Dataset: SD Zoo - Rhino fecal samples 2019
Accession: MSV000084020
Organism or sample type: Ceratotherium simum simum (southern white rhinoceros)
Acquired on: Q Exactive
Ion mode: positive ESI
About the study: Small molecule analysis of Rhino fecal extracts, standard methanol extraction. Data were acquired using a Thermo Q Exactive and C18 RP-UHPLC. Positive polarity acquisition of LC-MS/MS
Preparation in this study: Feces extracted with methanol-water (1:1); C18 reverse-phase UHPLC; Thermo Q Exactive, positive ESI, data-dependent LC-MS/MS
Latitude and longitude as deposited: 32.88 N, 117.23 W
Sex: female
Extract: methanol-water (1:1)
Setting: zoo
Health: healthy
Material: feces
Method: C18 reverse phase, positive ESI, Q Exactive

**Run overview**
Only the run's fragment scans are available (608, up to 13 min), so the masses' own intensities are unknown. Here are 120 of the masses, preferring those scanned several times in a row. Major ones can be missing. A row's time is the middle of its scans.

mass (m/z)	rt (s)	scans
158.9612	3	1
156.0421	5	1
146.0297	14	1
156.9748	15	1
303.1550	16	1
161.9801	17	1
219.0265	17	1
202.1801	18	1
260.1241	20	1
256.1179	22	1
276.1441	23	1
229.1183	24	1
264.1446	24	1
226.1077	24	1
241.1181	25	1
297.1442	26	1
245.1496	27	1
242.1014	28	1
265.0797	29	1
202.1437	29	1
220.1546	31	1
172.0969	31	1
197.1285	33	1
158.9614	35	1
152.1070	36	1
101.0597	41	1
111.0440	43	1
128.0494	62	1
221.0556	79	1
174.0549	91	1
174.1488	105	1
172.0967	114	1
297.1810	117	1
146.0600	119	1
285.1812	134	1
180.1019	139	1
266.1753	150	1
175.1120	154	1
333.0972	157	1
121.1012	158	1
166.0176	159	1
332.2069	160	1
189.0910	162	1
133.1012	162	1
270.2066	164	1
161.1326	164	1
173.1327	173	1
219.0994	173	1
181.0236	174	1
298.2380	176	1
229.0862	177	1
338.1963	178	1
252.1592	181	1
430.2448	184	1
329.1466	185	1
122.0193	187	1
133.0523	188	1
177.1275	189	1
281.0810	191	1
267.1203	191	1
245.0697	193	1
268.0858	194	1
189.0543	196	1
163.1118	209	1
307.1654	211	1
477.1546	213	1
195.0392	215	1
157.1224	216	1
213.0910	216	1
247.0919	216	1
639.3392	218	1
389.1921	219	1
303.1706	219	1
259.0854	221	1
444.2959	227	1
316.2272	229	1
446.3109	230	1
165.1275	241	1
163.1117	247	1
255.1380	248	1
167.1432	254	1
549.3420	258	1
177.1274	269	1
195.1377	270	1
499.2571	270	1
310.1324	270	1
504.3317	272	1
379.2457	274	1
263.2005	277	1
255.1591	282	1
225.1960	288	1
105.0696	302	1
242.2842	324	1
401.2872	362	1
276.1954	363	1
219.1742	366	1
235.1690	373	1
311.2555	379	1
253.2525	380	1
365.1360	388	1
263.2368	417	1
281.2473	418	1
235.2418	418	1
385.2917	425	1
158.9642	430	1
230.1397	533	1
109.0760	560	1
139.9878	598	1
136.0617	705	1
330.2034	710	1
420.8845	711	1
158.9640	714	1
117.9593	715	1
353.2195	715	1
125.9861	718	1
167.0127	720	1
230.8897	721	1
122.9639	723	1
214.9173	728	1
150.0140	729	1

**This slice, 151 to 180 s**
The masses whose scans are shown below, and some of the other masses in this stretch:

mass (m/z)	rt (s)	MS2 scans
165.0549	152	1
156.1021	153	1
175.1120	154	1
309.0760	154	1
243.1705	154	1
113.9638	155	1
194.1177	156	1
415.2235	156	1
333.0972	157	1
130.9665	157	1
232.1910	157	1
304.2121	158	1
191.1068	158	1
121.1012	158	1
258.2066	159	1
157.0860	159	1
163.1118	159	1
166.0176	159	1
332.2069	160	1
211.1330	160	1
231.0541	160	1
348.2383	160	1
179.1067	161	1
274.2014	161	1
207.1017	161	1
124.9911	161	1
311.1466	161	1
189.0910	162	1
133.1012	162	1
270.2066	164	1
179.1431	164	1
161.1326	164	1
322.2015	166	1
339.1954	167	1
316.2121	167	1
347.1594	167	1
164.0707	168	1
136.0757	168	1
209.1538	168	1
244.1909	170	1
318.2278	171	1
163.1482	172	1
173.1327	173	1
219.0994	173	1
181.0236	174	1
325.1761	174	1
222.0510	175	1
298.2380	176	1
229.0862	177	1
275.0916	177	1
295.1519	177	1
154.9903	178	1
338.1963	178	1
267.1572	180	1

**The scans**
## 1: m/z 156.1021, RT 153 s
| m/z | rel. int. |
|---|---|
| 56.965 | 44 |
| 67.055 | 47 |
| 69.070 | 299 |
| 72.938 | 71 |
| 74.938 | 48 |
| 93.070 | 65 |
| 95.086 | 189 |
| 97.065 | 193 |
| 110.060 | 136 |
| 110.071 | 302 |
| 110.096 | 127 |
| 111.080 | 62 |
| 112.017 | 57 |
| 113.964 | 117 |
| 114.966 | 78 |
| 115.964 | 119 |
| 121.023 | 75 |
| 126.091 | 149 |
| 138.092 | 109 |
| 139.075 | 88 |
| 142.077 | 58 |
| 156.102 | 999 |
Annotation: Likely formula C8H13NO2 ([M+H]+, ion C8H14NO2+). (p = 0.71).
Annotated peaks:
- m/z 67.055 C5H7+
- m/z 69.070 C5H9+
- m/z 93.070 C7H9+
- m/z 95.086 C7H11+
- m/z 97.065 C6H9O+
- m/z 110.060 C6H8NO+
- m/z 110.096 C7H12N+
- m/z 111.080 C7H11O+
- m/z 126.091 C7H12NO+
- m/z 138.092 C8H12NO+
- m/z 139.075 C8H11O2+
- m/z 156.102 precursor

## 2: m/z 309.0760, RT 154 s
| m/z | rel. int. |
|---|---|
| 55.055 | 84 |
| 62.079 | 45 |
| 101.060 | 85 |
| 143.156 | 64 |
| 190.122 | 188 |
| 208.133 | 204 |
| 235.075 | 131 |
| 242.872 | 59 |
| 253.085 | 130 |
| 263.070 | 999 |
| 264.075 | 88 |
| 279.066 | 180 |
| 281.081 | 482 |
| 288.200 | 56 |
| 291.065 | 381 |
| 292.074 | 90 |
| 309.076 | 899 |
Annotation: Likely formula C18H12O5 ([M+H]+, ion C18H13O5+). (p = 0.76).
Annotated peaks:
- m/z 235.075 C16H11O2+
- m/z 253.085 C16H13O3+
- m/z 263.070 C17H11O3+
- m/z 279.066 C17H11O4+
- m/z 281.081 C17H13O4+
- m/z 291.065 C18H11O4+
- m/z 309.076 precursor
Structure candidates for C18H12O5 [M+H]+, most likely first:
- 0.06 4,9,11-trihydroxy-2-methyl-11H-benzo[b]fluorene-5,10-dione, Cc1cc(O)c2c(c1)C(O)C1=C2C(=O)c2cccc(O)c2C1=O
- 0.05 Lagumycin B, Cc1cc(O)c2c(c1)COC1=C2C(=O)c2cccc(O)c2C1=O
- 0.89 other

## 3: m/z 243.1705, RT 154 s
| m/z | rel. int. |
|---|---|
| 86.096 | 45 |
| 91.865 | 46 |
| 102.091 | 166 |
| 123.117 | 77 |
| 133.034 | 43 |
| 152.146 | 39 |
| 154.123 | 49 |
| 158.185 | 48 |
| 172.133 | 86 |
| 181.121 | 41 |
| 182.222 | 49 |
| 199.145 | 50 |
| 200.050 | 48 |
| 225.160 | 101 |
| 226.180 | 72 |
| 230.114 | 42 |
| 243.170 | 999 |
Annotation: Ion formula probably C12H23N2O3+. (p = 0.61).
Annotated peaks:
- m/z 86.096 C5H12N+
- m/z 102.091 C5H12NO+
- m/z 123.117 C9H15+
- m/z 154.123 C9H16NO+
- m/z 172.133 C9H18NO2+
- m/z 199.145 C10H19N2O2+
- m/z 225.160 C12H21N2O2+
- m/z 243.170 precursor

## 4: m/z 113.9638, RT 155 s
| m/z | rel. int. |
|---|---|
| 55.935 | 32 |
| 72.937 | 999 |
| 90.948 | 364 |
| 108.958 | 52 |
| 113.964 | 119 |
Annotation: Reads as iron adduct ion (FeC2H4NO+). (p = 0.97)

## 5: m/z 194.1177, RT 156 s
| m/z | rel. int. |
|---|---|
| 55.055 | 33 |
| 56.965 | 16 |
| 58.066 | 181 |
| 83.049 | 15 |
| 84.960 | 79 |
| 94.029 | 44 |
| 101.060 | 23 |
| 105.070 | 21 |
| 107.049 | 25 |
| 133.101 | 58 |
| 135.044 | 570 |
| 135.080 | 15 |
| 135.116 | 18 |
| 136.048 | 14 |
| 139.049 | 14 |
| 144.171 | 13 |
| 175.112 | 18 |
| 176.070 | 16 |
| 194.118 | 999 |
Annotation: Tentatively (4-carboxyphenyl)methyl-trimethylazanium, C[N+](C)(C)Cc1ccc(C(=O)O)cc1 (C11H16NO2, [M]+). (p = 0.55).
Annotated peaks:
- m/z 55.055 C4H7+
- m/z 58.066 C3H8N+
- m/z 94.029 C5H4NO+
- m/z 101.060 C5H9O2+
- m/z 107.049 C7H7O+
- m/z 133.101 C10H13+
- m/z 135.044 C8H7O2+
- m/z 194.118 precursor
Structure candidates for C11H16NO2 [M]+, most likely first:
- 0.55 (4-carboxyphenyl)methyl-trimethylazanium, C[N+](C)(C)Cc1ccc(C(=O)O)cc1
- 0.06 (3-carboxyphenyl)methyl-trimethylazanium, C[N+](C)(C)Cc1cccc(C(=O)O)c1
- 0.39 other

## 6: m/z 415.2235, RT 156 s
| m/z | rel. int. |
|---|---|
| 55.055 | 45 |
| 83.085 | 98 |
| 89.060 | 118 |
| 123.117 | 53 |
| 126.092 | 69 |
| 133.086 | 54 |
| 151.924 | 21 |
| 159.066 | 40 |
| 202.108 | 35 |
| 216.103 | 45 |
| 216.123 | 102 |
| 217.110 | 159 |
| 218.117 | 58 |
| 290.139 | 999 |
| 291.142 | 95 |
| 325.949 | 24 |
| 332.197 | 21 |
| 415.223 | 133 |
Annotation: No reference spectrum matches. Ranked ion formulas (unconfirmed): C23H31N2O5+ 0.23. Fragments with one fitting formula: 133.086 C6H13O3+, 126.092 C7H12NO+, 123.117 C9H15+, 89.060 C4H9O2+, 83.085 C6H11+.

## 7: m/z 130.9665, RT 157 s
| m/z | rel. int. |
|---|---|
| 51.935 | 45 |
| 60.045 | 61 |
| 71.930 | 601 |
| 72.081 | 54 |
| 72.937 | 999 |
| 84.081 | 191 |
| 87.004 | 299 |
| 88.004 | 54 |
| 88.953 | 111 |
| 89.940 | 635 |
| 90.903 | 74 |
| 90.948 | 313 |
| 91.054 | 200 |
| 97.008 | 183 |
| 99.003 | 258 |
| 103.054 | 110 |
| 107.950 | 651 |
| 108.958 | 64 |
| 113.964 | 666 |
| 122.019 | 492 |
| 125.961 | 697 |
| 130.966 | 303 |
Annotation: Reads as iron adduct ion (FeC2H5NO2+). (p = 0.97)

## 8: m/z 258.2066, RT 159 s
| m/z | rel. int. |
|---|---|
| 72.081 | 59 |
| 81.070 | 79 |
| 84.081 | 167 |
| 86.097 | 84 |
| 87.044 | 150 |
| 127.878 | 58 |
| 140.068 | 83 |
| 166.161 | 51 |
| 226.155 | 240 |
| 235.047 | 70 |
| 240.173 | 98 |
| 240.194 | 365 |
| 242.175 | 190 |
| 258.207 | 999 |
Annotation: Likely formula C14H27NO3 ([M+H]+, ion C14H28NO3+).

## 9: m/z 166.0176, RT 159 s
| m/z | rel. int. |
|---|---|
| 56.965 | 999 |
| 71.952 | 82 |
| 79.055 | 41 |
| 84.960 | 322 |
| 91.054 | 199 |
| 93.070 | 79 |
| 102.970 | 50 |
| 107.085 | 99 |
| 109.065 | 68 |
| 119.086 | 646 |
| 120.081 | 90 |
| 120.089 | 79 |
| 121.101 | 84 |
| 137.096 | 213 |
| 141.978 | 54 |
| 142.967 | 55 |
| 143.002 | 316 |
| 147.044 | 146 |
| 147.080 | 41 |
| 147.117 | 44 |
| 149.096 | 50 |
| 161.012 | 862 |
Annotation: Reads as calcium adduct ion (CaC6H8NO2+). (p = 0.61)

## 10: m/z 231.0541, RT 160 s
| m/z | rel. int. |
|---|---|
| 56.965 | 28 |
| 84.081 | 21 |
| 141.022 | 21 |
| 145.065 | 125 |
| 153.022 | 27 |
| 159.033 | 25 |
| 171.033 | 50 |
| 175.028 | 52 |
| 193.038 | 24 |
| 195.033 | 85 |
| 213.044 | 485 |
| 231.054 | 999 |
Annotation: Reads as calcium adduct ion (CaC8H15O5+). (p = 0.84)

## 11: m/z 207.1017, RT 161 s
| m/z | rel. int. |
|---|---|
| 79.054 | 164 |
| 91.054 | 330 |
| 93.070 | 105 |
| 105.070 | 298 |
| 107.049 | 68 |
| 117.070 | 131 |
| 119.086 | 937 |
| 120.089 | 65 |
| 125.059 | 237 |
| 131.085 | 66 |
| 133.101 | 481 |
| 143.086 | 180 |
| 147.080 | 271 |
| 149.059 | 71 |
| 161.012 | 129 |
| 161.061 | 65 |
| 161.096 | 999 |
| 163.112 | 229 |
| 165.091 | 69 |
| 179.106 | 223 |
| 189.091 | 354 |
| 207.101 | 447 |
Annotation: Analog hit: 2-Methyl-3-methoxy-4-phenylbutyric acid | COC(Cc1ccccc1)C(C)C(=O)O | [M+H]+ | delta -2.0157 | -H2. Likely C12H14O3, observed as [M+H]+. The link is tentative.
Annotated peaks:
- m/z 79.054 C6H7+
- m/z 91.054 C7H7+
- m/z 93.070 C7H9+
- m/z 105.070 C8H9+
- m/z 107.049 C7H7O+
- m/z 117.070 C9H9+
- m/z 119.086 C9H11+
- m/z 131.085 C10H11+
- m/z 133.101 C10H13+
- m/z 143.086 C11H11+
- m/z 147.080 C10H11O+
- m/z 149.059 C9H9O2+
- m/z 161.061 C10H9O2+
- m/z 161.096 C11H13O+
- m/z 163.112 C11H15O+
- m/z 165.091 C10H13O2+
- m/z 179.106 C11H15O2+
- m/z 189.091 C12H13O2+
- m/z 207.101 precursor

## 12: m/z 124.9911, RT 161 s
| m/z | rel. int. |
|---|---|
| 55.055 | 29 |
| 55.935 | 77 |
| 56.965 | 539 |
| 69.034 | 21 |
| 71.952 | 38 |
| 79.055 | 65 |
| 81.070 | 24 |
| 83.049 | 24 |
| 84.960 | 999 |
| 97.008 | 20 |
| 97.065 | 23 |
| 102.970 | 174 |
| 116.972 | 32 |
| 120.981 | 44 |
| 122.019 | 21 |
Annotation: Reads as inorganic or metal-containing ion. (p = 0.80)

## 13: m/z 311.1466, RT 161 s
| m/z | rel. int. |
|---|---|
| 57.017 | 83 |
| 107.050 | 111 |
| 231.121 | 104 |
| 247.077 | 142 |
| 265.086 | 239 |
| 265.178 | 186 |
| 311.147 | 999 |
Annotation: Ion formula probably C14H24NaO6+. This scan alone may not settle the call.

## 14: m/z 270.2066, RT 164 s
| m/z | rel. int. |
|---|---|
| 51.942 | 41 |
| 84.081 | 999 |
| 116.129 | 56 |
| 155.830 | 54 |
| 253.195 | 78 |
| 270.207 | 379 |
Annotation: Ion formula probably C15H28NO3+. (p = 0.66).
Annotated peaks:
- m/z 84.081 C5H10N+
- m/z 270.207 precursor

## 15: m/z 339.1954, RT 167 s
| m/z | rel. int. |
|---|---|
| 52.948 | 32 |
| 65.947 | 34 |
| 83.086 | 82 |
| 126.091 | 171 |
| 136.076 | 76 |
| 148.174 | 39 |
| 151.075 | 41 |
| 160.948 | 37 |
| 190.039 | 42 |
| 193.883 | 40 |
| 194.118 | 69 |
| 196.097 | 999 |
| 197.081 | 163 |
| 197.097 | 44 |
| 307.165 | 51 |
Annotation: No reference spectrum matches. Formula: undetermined. Fragments with one fitting formula: 136.076 C8H10NO+, 126.091 C7H12NO+, 83.086 C6H11+.

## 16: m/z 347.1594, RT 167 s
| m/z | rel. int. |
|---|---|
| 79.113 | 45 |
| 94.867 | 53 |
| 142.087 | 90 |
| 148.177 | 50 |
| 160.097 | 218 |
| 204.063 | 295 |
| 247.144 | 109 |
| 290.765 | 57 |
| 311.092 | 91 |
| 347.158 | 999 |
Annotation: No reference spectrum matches. Formula: undetermined. Fragments with one fitting formula: 160.097 C7H14NO3+, 142.087 C7H12NO2+.

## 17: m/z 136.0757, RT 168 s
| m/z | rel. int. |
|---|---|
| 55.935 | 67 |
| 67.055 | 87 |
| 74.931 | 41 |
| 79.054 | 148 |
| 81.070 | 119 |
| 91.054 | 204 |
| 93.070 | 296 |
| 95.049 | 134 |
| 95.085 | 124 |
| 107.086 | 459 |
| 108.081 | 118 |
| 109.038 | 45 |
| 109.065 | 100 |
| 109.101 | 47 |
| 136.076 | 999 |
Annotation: The ion is C8H10NO+. (p = 1.00).
Annotated peaks:
- m/z 67.055 C5H7+
- m/z 79.054 C6H7+
- m/z 81.070 C6H9+
- m/z 91.054 C7H7+
- m/z 93.070 C7H9+
- m/z 95.049 C6H7O+
- m/z 108.081 C7H10N+
- m/z 109.065 C7H9O+
- m/z 136.076 precursor

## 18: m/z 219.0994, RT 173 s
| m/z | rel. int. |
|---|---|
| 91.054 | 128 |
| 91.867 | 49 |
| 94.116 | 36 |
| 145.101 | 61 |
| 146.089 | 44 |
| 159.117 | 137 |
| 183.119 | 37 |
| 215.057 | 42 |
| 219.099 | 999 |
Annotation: The ion is C11H16NaO3+. This ion alone may not settle the call.

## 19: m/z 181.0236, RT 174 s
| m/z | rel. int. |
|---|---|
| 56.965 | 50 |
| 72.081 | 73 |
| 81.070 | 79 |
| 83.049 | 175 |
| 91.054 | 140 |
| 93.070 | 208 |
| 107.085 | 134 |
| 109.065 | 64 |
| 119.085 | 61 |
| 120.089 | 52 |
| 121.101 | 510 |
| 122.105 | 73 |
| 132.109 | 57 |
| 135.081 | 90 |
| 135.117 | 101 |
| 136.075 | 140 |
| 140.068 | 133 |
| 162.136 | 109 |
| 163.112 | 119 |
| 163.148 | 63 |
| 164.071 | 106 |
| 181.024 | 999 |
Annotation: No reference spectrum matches. Formula: undetermined.

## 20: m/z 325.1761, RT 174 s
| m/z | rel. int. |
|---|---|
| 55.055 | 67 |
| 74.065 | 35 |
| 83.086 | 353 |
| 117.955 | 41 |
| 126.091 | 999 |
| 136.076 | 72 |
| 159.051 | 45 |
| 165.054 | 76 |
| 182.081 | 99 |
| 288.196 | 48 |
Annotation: Ion formula probably C16H25N2O5+. (p = 0.58).
Annotated peaks:
- m/z 55.055 C4H7+
- m/z 83.086 C6H11+
- m/z 126.091 C7H12NO+
- m/z 136.076 C8H10NO+
- m/z 165.054 C9H9O3+
- m/z 182.081 C9H12NO3+

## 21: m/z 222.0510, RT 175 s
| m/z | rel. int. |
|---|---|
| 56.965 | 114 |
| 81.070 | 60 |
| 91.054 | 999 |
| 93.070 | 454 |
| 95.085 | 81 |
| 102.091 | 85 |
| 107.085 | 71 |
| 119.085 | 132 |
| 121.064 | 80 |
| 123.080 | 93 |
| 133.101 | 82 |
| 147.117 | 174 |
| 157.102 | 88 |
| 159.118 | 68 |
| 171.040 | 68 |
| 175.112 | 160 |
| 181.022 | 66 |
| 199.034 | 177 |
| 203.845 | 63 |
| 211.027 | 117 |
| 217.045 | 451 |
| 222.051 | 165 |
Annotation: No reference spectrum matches. Formula: undetermined. Fragments with one fitting formula: 102.091 C5H12NO+, 91.054 C7H7+. Often a marker: 91.054 (benzyl or tropylium); isomers are possible.

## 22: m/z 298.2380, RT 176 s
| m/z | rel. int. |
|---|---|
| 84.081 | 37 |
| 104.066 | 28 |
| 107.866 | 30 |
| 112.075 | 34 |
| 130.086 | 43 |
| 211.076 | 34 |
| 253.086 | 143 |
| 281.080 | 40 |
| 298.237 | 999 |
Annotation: Ion formula probably C17H32NO3+. This scan alone may not settle the call.

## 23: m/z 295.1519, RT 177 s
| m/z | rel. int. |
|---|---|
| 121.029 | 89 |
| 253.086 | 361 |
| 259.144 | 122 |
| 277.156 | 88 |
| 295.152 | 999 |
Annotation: Ion formula probably C14H24NaO5+. This scan alone may not settle the call.

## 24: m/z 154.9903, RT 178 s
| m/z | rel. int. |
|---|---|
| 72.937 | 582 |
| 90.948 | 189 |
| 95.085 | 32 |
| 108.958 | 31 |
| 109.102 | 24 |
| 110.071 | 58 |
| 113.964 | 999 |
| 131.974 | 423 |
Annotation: Reads as inorganic or metal-containing ion. (p = 0.80)

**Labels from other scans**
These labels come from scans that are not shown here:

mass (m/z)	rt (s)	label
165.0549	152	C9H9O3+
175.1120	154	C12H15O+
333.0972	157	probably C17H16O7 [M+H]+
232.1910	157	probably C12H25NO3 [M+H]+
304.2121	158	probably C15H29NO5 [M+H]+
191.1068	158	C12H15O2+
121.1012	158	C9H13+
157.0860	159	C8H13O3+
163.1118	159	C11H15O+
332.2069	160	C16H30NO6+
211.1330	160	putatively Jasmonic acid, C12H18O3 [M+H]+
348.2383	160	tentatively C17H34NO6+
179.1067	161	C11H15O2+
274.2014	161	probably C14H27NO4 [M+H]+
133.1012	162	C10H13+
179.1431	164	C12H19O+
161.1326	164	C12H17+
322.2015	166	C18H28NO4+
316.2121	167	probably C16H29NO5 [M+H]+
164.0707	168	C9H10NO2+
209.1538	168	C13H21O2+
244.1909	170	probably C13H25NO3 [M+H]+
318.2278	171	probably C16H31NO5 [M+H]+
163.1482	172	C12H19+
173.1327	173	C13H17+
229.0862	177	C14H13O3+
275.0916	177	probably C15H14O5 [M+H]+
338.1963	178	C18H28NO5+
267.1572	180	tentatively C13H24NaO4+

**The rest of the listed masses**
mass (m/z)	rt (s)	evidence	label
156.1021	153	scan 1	probably C8H13NO2 [M+H]+
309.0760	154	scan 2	probably C18H12O5 [M+H]+
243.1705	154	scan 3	tentatively C12H23N2O3+
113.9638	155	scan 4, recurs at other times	probably an iron adduct ion (perhaps background, or a peak's tail)
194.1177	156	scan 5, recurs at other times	tentatively (4-carboxyphenyl)methyl-trimethylazanium, C11H16NO2 [M]+, usually a lab contaminant (perhaps background, or a peak's tail)
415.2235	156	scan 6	unassigned
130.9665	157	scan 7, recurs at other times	probably an iron adduct ion (perhaps background, or a peak's tail)
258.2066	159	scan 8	probably C14H27NO3 [M+H]+
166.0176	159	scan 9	probably a calcium adduct ion
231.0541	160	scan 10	probably a calcium adduct ion
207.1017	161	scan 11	probably C12H14O3 [M+H]+
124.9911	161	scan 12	probably an inorganic or metal-containing ion
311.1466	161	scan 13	tentatively C14H24NaO6+
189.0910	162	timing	probably [M+H-H2O]+ of the molecule that gives 207.1017 (C12H14O3)
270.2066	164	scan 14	tentatively C15H28NO3+
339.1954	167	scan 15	unassigned
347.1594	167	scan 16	unassigned
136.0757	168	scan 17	C8H10NO+
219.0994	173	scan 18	probably C11H16NaO3+
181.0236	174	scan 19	unassigned
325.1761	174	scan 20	tentatively C16H25N2O5+
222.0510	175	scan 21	unassigned
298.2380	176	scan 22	tentatively C17H32NO3+
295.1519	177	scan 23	tentatively C14H24NaO5+
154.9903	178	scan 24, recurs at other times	probably an inorganic or metal-containing ion (perhaps background, or a peak's tail)

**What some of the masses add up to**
- At 161 s, 2 masses probably come from one molecule, C12H14O3: 207.1017 [M+H]+ and 189.0910 [M+H-H2O]+.